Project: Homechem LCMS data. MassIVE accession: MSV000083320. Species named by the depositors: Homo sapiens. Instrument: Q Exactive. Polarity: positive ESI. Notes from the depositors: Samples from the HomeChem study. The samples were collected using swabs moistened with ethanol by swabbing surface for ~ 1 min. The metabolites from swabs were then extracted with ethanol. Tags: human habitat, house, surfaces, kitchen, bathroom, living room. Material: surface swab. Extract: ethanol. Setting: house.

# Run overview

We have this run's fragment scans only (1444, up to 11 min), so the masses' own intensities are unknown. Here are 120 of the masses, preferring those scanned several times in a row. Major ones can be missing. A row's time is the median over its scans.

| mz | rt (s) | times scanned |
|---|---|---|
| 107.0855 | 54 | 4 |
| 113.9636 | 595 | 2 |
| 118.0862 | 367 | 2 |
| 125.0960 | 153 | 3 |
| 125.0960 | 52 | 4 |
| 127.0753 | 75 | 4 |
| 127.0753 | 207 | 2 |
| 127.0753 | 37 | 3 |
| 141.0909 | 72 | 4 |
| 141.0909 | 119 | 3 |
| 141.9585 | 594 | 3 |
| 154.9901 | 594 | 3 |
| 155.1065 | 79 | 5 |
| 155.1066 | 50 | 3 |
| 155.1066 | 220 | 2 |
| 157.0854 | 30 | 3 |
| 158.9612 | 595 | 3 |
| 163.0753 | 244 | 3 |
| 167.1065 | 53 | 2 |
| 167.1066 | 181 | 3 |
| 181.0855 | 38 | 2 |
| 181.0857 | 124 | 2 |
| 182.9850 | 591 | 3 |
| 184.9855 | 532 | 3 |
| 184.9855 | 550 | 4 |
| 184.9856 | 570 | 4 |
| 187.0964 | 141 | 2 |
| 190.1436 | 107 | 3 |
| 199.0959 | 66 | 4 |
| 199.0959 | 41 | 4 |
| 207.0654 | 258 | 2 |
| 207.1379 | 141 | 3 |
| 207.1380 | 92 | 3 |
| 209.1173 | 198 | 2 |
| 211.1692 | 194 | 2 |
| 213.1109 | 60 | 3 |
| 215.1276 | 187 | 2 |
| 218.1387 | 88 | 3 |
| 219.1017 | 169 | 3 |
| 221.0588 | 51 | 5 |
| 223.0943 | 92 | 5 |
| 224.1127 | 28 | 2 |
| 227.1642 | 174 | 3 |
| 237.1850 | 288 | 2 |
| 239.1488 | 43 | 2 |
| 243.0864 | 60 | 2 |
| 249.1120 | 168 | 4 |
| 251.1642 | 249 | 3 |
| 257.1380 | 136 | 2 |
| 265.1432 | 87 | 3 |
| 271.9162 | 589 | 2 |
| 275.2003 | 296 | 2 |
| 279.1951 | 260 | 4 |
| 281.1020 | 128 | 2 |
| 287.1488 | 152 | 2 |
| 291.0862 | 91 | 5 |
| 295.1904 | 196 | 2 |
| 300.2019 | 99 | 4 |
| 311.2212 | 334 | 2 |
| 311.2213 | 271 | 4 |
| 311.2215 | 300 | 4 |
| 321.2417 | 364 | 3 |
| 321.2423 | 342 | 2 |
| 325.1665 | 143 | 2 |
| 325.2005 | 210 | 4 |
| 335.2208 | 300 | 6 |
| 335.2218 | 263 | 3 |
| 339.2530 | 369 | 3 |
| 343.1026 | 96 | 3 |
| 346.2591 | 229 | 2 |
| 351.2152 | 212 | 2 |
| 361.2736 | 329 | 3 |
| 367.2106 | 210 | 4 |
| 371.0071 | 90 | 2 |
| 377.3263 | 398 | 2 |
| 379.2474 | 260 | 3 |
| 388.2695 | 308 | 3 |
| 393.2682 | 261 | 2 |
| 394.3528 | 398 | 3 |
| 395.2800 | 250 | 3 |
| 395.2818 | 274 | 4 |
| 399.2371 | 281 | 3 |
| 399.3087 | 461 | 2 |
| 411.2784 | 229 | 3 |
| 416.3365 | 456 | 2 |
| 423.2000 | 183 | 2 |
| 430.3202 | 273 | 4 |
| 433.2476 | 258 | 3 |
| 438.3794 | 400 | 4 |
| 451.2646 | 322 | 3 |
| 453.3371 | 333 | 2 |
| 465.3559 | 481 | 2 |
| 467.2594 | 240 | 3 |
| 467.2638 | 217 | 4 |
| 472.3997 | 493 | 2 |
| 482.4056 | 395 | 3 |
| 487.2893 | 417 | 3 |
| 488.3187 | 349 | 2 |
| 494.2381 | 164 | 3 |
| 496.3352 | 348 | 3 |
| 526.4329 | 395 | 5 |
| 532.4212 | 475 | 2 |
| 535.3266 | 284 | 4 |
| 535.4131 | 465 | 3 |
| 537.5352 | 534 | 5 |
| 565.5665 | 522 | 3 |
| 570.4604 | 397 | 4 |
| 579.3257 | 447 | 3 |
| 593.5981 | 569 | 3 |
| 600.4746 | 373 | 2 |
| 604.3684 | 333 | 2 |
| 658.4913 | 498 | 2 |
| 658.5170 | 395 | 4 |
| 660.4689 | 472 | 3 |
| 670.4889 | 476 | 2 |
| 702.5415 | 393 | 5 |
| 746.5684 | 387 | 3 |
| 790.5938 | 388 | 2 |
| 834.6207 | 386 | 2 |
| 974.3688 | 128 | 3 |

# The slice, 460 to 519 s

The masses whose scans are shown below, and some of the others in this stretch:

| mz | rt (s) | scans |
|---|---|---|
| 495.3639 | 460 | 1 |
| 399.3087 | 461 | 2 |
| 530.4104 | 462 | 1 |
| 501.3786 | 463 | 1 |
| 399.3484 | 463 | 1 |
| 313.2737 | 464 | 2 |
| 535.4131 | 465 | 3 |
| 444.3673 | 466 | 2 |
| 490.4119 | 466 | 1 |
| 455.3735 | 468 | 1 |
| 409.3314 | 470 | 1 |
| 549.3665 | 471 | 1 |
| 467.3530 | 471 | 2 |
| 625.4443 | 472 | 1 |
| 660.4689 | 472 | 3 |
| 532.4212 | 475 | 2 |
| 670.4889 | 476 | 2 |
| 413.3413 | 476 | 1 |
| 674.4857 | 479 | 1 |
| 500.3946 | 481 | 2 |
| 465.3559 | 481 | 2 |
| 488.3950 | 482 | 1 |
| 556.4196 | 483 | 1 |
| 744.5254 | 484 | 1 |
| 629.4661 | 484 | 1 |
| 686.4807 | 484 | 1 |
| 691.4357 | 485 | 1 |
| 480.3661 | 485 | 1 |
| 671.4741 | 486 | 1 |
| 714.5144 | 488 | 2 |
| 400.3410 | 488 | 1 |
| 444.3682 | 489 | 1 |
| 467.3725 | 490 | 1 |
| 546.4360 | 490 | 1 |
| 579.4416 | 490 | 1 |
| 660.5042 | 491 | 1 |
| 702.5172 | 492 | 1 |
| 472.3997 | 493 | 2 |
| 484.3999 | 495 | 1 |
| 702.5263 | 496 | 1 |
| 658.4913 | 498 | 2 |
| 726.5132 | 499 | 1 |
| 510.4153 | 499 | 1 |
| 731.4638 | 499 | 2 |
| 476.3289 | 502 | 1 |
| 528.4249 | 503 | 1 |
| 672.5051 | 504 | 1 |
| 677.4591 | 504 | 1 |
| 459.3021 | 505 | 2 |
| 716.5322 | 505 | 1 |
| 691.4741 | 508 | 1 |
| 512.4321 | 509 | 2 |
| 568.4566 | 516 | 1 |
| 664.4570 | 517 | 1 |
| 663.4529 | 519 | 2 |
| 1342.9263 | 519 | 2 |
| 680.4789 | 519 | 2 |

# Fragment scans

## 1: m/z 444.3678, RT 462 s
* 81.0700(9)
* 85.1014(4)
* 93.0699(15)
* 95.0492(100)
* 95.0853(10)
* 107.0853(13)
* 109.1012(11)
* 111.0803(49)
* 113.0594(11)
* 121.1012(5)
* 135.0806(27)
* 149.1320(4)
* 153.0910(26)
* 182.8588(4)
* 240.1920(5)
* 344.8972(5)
Ion formula probably C23H51NNaO5+. Another ion of the same compound would help confirm this. Estimated probability 0.54.
Peaks: 153.0910 C9H13O2+; 149.1320 C11H17+; 113.0594 C6H9O2+; 111.0803 C7H11O+; 109.1012 C8H13+; 107.0853 C8H11+; 95.0853 C7H11+; 95.0492 C6H7O+; 93.0699 C7H9+; 85.1014 C6H13+; 81.0700 C6H9+

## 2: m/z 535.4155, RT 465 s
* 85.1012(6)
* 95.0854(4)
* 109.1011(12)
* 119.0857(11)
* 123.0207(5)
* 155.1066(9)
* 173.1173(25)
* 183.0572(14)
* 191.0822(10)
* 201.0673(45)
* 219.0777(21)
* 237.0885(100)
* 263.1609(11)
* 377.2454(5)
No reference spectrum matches. Formula: undetermined. By mass alone: 173.1173 C9H17O3+, 155.1066 C9H15O2+, 119.0857 C9H11+, 109.1011 C8H13+, 85.1012 C6H13+.

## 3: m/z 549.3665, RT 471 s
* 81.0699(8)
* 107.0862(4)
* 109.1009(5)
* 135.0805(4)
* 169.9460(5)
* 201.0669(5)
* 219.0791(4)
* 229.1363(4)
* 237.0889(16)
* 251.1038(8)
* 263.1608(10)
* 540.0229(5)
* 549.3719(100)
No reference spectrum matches. Formula: undetermined. By mass alone: 109.1009 C8H13+, 107.0862 C8H11+, 81.0699 C6H9+.

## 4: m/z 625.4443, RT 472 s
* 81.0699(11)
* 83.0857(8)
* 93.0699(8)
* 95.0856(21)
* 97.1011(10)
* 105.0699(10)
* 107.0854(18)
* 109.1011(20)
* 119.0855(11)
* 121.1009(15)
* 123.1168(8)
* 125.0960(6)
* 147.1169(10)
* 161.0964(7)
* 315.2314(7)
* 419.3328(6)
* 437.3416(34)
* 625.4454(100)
Ion formula probably C39H61O6+. This scan alone may not settle the call. Estimated probability 0.68.
Candidates for C39H60O6 [M+H]+, with the chance of each: CC=C(C)C(=O)OC1CC(C)(C)CC2C3=CCC4C5(C)CCC(OC(=O)CCC)C(C)(C)C5CCC4(C)C3(C)CCC12C(=O)O: 8%; CCCC(=O)OC1CCC2(C)C(CCC3(C)C2CC=C2C4CC(C)(C)CC(OC(=O)C=C(C)C)C4(C(=O)O)CCC23C)C1(C)C: 7%; CC=C(C)C(=O)OC1CC(C)(C)CC2C3=CCC4C5(C)CCC(OC(=O)C(C)C)C(C)(C)C5CCC4(C)C3(C)CCC12C(=O)O: 3%; other: 82%
Peaks: 625.4454 C39H61O6+ precursor; 437.3416 C30H45O2+; 315.2314 C21H31O2+; 161.0964 C11H13O+; 147.1169 C11H15+; 123.1168 C9H15+; 119.0855 C9H11+; 109.1011 C8H13+; 107.0854 C8H11+; 105.0699 C8H9+; 97.1011 C7H13+; 95.0856 C7H11+; 93.0699 C7H9+; 83.0857 C6H11+; 81.0699 C6H9+

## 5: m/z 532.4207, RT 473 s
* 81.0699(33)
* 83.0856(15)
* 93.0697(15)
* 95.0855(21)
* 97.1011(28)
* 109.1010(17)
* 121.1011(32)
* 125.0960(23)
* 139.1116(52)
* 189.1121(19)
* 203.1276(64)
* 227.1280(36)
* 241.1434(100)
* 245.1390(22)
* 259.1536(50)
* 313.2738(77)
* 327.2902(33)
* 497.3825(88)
Ion formula probably C29H58NO7+.
Peaks: 497.3825 C29H53O6+ loss of H2O + NH3; 327.2902 C20H39O3+; 313.2738 C19H37O3+; 259.1536 C13H23O5+; 245.1390 C12H21O5+; 241.1434 C13H21O4+; 227.1280 C12H19O4+; 203.1276 C10H19O4+; 189.1121 C9H17O4+; 139.1116 C9H15O+; 109.1010 C8H13+; 97.1011 C7H13+; 95.0855 C7H11+; 93.0697 C7H9+; 83.0856 C6H11+; 81.0699 C6H9+

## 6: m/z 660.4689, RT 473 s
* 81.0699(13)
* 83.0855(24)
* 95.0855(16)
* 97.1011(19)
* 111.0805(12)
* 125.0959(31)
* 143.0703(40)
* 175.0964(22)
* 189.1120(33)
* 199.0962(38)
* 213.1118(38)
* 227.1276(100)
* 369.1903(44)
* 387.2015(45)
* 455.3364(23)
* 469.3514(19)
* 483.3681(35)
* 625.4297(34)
Ion formula probably C35H66NO10+.
Peaks: 625.4297 C35H61O9+ loss of H2O + NH3; 483.3681 C28H51O6+; 469.3514 C27H49O6+; 455.3364 C26H47O6+; 387.2015 C19H31O8+; 227.1276 C12H19O4+; 213.1118 C11H17O4+; 199.0962 C10H15O4+; 189.1120 C9H17O4+; 175.0964 C8H15O4+; 143.0703 C7H11O3+; 111.0805 C7H11O+; 97.1011 C7H13+; 95.0855 C7H11+; 83.0855 C6H11+; 81.0699 C6H9+

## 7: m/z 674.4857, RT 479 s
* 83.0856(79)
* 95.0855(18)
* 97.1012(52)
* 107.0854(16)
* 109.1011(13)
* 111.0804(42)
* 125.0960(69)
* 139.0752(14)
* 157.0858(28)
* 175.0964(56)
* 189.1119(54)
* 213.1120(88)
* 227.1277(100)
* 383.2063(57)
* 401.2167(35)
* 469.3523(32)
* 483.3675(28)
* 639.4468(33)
Ion formula probably C36H68NO10+.
Peaks: 639.4468 C36H63O9+ loss of H2O + NH3; 483.3675 C28H51O6+; 469.3523 C27H49O6+; 401.2167 C20H33O8+; 227.1277 C12H19O4+; 213.1120 C11H17O4+; 189.1119 C9H17O4+; 175.0964 C8H15O4+; 157.0858 C8H13O3+; 139.0752 C8H11O2+; 111.0804 C7H11O+; 109.1011 C8H13+; 107.0854 C8H11+; 97.1012 C7H13+; 95.0855 C7H11+; 83.0856 C6H11+

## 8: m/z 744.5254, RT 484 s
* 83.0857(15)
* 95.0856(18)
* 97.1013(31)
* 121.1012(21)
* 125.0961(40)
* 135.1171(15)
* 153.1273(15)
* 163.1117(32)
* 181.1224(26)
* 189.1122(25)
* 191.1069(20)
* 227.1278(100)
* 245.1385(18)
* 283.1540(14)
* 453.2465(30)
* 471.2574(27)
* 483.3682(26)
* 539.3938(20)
Ion formula probably C40H74NO11+.
Peaks: 539.3938 C31H55O7+; 483.3682 C28H51O6+; 471.2574 C24H39O9+; 283.1540 C15H23O5+; 245.1385 C12H21O5+; 227.1278 C12H19O4+; 191.1069 C12H15O2+; 189.1122 C9H17O4+; 181.1224 C11H17O2+; 163.1117 C11H15O+; 153.1273 C10H17O+; 135.1171 C10H15+; 97.1013 C7H13+; 95.0856 C7H11+; 83.0857 C6H11+

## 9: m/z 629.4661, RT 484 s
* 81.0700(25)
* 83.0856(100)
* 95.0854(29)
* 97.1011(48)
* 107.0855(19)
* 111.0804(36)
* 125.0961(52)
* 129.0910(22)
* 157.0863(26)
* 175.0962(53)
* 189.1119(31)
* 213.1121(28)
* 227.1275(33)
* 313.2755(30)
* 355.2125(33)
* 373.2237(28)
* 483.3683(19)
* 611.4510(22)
Ion formula probably C35H65O9+.
Peaks: 611.4510 C35H63O8+ loss of H2O; 483.3683 C28H51O6+; 373.2237 C19H33O7+; 355.2125 C19H31O6+; 227.1275 C12H19O4+; 213.1121 C11H17O4+; 189.1119 C9H17O4+; 175.0962 C8H15O4+; 157.0863 C8H13O3+; 129.0910 C7H13O2+; 111.0804 C7H11O+; 107.0855 C8H11+; 97.1011 C7H13+; 95.0854 C7H11+; 83.0856 C6H11+; 81.0700 C6H9+

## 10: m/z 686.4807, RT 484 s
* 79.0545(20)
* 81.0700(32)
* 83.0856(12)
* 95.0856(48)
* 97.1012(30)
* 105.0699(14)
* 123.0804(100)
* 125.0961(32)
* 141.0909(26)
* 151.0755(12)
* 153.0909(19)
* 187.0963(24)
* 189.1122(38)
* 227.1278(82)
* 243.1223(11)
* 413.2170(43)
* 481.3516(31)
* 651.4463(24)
Ion formula probably C37H68NO10+.
Peaks: 651.4463 C37H63O9+ loss of H2O + NH3; 481.3516 C28H49O6+; 413.2170 C21H33O8+; 243.1223 C12H19O5+; 227.1278 C12H19O4+; 189.1122 C9H17O4+; 187.0963 C9H15O4+; 153.0909 C9H13O2+; 151.0755 C9H11O2+; 141.0909 C8H13O2+; 105.0699 C8H9+; 97.1012 C7H13+; 95.0856 C7H11+; 83.0856 C6H11+; 81.0700 C6H9+; 79.0545 C6H7+

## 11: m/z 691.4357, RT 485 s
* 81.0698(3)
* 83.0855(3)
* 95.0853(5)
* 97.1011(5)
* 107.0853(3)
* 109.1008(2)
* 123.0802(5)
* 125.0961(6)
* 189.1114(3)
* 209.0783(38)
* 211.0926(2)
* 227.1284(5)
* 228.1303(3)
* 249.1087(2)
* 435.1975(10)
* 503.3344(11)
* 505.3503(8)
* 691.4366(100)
Likely formula C37H64O10 ([M+Na]+, ion C37H64NaO10+). Another ion of the same compound would help confirm this. Estimated probability 0.74.
Peaks: 691.4366 C37H64NaO10+ precursor; 435.1975 C21H32NaO8+; 249.1087 C12H18NaO4+; 227.1284 C12H19O4+; 209.0783 C9H14NaO4+; 189.1114 C9H17O4+; 109.1008 C8H13+; 107.0853 C8H11+; 97.1011 C7H13+; 95.0853 C7H11+; 83.0855 C6H11+; 81.0698 C6H9+

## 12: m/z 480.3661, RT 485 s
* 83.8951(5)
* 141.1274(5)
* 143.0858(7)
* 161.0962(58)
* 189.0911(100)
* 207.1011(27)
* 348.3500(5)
Ion formula probably C28H50NO5+. Estimated probability 0.66.
Candidates for C28H46O5 [M+NH4]+, with the chance of each: CCCC=C1OC(=O)C2=C1CCC(O)C2OC(=O)CCCCCCCCCCCCCCC: 10%; CCCC=C1OC(=O)C2=C1CCC(OC(=O)CCCCCCCCCCCCCCC)C2O: 7%; other: 83%
Peaks: 207.1011 C12H15O3+; 189.0911 C12H13O2+; 161.0962 C11H13O+; 143.0858 C11H11+; 141.1274 C9H17O+

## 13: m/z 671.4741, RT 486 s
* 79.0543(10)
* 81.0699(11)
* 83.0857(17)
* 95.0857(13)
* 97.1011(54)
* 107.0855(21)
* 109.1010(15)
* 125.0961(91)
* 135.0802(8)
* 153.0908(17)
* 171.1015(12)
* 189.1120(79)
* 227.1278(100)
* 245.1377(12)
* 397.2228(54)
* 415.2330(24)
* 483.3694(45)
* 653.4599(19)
Ion formula probably C37H67O10+.
Peaks: 653.4599 C37H65O9+ loss of H2O; 483.3694 C28H51O6+; 415.2330 C21H35O8+; 397.2228 C21H33O7+; 245.1377 C12H21O5+; 227.1278 C12H19O4+; 189.1120 C9H17O4+; 171.1015 C9H15O3+; 153.0908 C9H13O2+; 109.1010 C8H13+; 107.0855 C8H11+; 97.1011 C7H13+; 95.0857 C7H11+; 83.0857 C6H11+; 81.0699 C6H9+; 79.0543 C6H7+

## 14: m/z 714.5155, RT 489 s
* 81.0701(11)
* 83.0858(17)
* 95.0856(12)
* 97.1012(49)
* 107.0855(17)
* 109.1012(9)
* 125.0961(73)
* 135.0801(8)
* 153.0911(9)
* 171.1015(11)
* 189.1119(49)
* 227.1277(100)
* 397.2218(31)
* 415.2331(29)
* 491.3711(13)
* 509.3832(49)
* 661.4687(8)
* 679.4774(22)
Ion formula probably C39H72NO10+.
Peaks: 679.4774 C39H67O9+ loss of H2O + NH3; 661.4687 C39H65O8+ loss of 2 H2O + NH3; 509.3832 C30H53O6+; 491.3711 C30H51O5+; 415.2331 C21H35O8+; 397.2218 C21H33O7+; 227.1277 C12H19O4+; 189.1119 C9H17O4+; 171.1015 C9H15O3+; 153.0911 C9H13O2+; 109.1012 C8H13+; 107.0855 C8H11+; 97.1012 C7H13+; 95.0856 C7H11+; 83.0858 C6H11+; 81.0701 C6H9+

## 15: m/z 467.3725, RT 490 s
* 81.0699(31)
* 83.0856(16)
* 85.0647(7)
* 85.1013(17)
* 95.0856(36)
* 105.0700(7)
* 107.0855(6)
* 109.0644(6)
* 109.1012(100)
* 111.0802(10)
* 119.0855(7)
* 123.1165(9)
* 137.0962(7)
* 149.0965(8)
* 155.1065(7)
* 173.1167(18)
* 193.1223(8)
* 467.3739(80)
Ion formula probably C28H51O5+.
Peaks: 467.3739 C28H51O5+ precursor; 193.1223 C12H17O2+; 173.1167 C9H17O3+; 155.1065 C9H15O2+; 149.0965 C10H13O+; 137.0962 C9H13O+; 123.1165 C9H15+; 119.0855 C9H11+; 111.0802 C7H11O+; 109.1012 C8H13+; 109.0644 C7H9O+; 107.0855 C8H11+; 105.0700 C8H9+; 95.0856 C7H11+; 85.1013 C6H13+; 85.0647 C5H9O+; 83.0856 C6H11+; 81.0699 C6H9+

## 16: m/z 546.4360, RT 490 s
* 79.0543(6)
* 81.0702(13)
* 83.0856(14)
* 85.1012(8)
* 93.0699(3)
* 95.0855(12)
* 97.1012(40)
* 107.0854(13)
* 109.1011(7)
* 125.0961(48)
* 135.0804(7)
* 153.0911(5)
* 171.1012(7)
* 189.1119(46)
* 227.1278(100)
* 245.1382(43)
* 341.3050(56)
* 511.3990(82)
Likely formula C30H56O7 ([M+NH4]+, ion C30H60NO7+). Estimated probability 0.98.
Peaks: 511.3990 C30H55O6+ loss of H2O + NH3; 341.3050 C21H41O3+; 245.1382 C12H21O5+; 227.1278 C12H19O4+; 189.1119 C9H17O4+; 171.1012 C9H15O3+; 153.0911 C9H13O2+; 109.1011 C8H13+; 107.0854 C8H11+; 97.1012 C7H13+; 95.0855 C7H11+; 85.1012 C6H13+; 83.0856 C6H11+; 81.0702 C6H9+; 79.0543 C6H7+

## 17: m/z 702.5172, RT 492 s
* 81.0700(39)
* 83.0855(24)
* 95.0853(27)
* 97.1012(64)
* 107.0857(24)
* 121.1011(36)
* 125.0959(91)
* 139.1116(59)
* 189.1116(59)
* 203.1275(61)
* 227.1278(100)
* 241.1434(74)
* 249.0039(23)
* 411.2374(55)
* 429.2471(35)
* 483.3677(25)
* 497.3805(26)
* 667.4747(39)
Ion formula probably C38H72NO10+.
Peaks: 667.4747 C38H67O9+ loss of H2O + NH3; 483.3677 C28H51O6+; 429.2471 C22H37O8+; 241.1434 C13H21O4+; 227.1278 C12H19O4+; 203.1275 C10H19O4+; 189.1116 C9H17O4+; 139.1116 C9H15O+; 107.0857 C8H11+; 97.1012 C7H13+; 95.0853 C7H11+; 83.0855 C6H11+; 81.0700 C6H9+

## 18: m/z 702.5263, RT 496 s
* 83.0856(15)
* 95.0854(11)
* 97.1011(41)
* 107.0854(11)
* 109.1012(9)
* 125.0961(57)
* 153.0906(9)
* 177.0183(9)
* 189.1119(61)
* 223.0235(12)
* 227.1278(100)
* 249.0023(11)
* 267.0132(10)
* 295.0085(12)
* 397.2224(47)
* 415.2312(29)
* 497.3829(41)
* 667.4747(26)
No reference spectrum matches. Formula: undetermined. By mass alone: 109.1012 C8H13+, 107.0854 C8H11+, 97.1011 C7H13+, 95.0854 C7H11+, 83.0856 C6H11+.

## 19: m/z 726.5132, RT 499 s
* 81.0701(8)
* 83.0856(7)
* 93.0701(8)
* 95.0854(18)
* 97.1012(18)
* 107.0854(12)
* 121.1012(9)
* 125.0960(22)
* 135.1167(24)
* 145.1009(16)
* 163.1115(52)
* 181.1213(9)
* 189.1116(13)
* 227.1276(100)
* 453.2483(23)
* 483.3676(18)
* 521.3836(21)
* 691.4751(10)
Likely formula C40H68O10 ([M+NH4]+, ion C40H72NO10+). Estimated probability 0.81.
Peaks: 691.4751 C40H67O9+ loss of H2O + NH3; 521.3836 C31H53O6+; 483.3676 C28H51O6+; 453.2483 C24H37O8+; 227.1276 C12H19O4+; 189.1116 C9H17O4+; 181.1213 C11H17O2+; 163.1115 C11H15O+; 145.1009 C11H13+; 135.1167 C10H15+; 107.0854 C8H11+; 97.1012 C7H13+; 95.0854 C7H11+; 93.0701 C7H9+; 83.0856 C6H11+; 81.0701 C6H9+

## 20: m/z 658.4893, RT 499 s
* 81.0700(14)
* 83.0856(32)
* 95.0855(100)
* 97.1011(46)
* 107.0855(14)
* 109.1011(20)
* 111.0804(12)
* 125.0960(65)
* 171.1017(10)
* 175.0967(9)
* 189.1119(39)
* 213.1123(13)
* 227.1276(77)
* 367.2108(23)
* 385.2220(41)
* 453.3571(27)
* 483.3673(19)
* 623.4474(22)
Ion formula probably C36H68NO9+.
Peaks: 483.3673 C28H51O6+; 453.3571 C27H49O5+; 385.2220 C20H33O7+; 227.1276 C12H19O4+; 213.1123 C11H17O4+; 189.1119 C9H17O4+; 175.0967 C8H15O4+; 171.1017 C9H15O3+; 111.0804 C7H11O+; 109.1011 C8H13+; 107.0855 C8H11+; 97.1011 C7H13+; 95.0855 C7H11+; 83.0856 C6H11+; 81.0700 C6H9+

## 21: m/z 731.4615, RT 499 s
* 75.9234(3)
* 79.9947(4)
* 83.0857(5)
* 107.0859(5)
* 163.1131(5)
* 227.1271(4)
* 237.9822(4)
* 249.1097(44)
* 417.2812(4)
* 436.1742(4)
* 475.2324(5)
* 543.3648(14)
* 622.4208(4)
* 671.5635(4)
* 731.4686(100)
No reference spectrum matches. Formula: undetermined. By mass alone: 107.0859 C8H11+, 83.0857 C6H11+.

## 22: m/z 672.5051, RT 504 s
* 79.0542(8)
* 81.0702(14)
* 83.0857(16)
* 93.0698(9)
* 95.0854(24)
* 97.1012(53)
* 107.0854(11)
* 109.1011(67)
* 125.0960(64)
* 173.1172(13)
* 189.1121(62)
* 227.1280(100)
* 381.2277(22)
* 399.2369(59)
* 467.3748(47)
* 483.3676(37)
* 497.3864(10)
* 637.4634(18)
Ion formula probably C37H70NO9+.
Peaks: 483.3676 C28H51O6+; 467.3748 C28H51O5+; 399.2369 C21H35O7+; 227.1280 C12H19O4+; 189.1121 C9H17O4+; 173.1172 C9H17O3+; 109.1011 C8H13+; 107.0854 C8H11+; 97.1012 C7H13+; 95.0854 C7H11+; 93.0698 C7H9+; 83.0857 C6H11+; 81.0702 C6H9+; 79.0542 C6H7+

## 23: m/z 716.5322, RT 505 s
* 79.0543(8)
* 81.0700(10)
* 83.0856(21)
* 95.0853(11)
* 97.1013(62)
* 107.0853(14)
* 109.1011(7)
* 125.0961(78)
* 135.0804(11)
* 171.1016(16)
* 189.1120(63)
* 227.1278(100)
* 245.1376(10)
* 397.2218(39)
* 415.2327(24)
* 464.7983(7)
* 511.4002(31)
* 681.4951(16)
Ion formula probably C39H74NO10+.
Peaks: 681.4951 C39H69O9+ loss of H2O + NH3; 511.4002 C30H55O6+; 415.2327 C21H35O8+; 245.1376 C12H21O5+; 227.1278 C12H19O4+; 189.1120 C9H17O4+; 171.1016 C9H15O3+; 109.1011 C8H13+; 107.0853 C8H11+; 97.1013 C7H13+; 95.0853 C7H11+; 83.0856 C6H11+; 81.0700 C6H9+; 79.0543 C6H7+

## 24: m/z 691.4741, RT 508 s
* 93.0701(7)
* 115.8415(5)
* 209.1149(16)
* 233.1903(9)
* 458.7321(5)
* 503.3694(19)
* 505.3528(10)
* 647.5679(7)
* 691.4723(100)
Ion formula probably C38H68NaO9+.
Peaks: 691.4723 C38H68NaO9+ precursor; 505.3528 C30H49O6+; 503.3694 C29H52NaO5+; 233.1903 C16H25O+; 209.1149 C10H18NaO3+; 93.0701 C7H9+

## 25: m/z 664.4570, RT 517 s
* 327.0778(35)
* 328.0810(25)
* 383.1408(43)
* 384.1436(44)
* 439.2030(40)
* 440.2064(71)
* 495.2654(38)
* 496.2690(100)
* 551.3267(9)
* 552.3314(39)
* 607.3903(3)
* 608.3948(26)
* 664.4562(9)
Ion formula probably C42H64O4P+. What was isolated is the M+1 isotope of that ion.

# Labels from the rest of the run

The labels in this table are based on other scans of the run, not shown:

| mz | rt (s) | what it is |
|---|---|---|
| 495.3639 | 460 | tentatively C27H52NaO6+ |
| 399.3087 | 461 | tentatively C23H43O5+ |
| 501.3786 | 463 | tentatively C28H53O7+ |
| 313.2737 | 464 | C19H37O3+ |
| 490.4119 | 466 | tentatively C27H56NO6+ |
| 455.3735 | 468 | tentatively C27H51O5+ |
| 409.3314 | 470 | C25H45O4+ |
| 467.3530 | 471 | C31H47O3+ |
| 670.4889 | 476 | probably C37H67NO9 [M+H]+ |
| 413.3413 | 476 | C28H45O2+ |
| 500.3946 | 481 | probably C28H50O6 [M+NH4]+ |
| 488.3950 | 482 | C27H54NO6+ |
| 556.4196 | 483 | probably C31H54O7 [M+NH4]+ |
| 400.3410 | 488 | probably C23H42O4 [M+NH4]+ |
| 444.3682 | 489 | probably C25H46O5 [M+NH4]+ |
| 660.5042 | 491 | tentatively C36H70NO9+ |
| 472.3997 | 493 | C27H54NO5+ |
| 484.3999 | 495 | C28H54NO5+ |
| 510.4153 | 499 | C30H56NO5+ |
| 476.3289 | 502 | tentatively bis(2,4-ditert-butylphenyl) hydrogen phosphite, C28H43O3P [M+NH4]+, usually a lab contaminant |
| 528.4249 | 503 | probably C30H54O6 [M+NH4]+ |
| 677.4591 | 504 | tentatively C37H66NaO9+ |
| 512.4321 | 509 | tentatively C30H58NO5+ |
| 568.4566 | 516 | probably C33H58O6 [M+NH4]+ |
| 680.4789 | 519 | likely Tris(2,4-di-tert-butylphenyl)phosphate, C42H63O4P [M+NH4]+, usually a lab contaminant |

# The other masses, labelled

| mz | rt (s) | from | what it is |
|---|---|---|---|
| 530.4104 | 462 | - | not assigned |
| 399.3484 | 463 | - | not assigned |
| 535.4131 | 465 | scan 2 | not assigned |
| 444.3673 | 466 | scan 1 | tentatively C23H51NNaO5+ |
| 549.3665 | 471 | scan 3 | not assigned |
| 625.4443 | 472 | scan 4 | tentatively C39H61O6+ |
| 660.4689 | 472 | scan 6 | tentatively C35H66NO10+ |
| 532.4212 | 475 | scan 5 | tentatively C29H58NO7+ |
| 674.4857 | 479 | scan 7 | tentatively C36H68NO10+ |
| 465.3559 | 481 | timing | probably [M+H-H2O]+ of the molecule that gives 500.3946 (C28H50O6) |
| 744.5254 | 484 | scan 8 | tentatively C40H74NO11+ |
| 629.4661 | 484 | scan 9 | tentatively C35H65O9+ |
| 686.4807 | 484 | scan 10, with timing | probably [M+NH4]+ of the molecule that gives 691.4357 (C37H64O10) |
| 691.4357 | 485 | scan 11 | probably C37H64O10 [M+Na]+ |
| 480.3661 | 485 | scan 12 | tentatively C28H50NO5+ |
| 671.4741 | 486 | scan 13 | tentatively C37H67O10+ |
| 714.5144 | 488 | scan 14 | tentatively C39H72NO10+ |
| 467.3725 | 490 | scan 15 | tentatively C28H51O5+ |
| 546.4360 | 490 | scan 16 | probably C30H56O7 [M+NH4]+ |
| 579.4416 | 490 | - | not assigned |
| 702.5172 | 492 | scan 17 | tentatively C38H72NO10+ |
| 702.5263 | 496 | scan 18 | not assigned |
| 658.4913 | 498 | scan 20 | tentatively C36H68NO9+ |
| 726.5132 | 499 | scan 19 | probably C40H68O10 [M+NH4]+ |
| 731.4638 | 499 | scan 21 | not assigned |
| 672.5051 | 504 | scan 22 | tentatively C37H70NO9+ |
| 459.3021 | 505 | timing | probably [M+H]+ of the molecule that gives 476.3289 (C28H43O3P), usually a lab contaminant |
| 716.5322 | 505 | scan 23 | tentatively C39H74NO10+ |
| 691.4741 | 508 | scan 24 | tentatively C38H68NaO9+ |
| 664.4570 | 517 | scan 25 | perhaps an isotope peak of C42H64O4P+ |
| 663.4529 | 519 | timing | probably [M+H]+ of the molecule that gives 680.4789 (likely Tris(2,4-di-tert-butylphenyl)phosphate), usually a lab contaminant |
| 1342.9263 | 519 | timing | probably [2M+NH4]+ of the molecule that gives 680.4789 (likely Tris(2,4-di-tert-butylphenyl)phosphate), usually a lab contaminant |

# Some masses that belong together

- At 481 s, 2 masses probably come from one molecule, C28H50O6: 500.3946 [M+NH4]+ and 465.3559 [M+H-H2O]+.
- At 485 s, 2 masses probably come from one molecule, C37H64O10: 691.4357 [M+Na]+ and 686.4807 [M+NH4]+.
- At 502 s, 2 masses probably come from one molecule, tentatively bis(2,4-ditert-butylphenyl) hydrogen phosphite (C28H43O3P), usually a lab contaminant: 476.3289 [M+NH4]+ and 459.3021 [M+H]+.
- At 519 s, 3 masses probably come from one molecule, likely Tris(2,4-di-tert-butylphenyl)phosphate (C42H63O4P), usually a lab contaminant: 680.4789 [M+NH4]+, 663.4529 [M+H]+ and 1342.9263 [2M+NH4]+.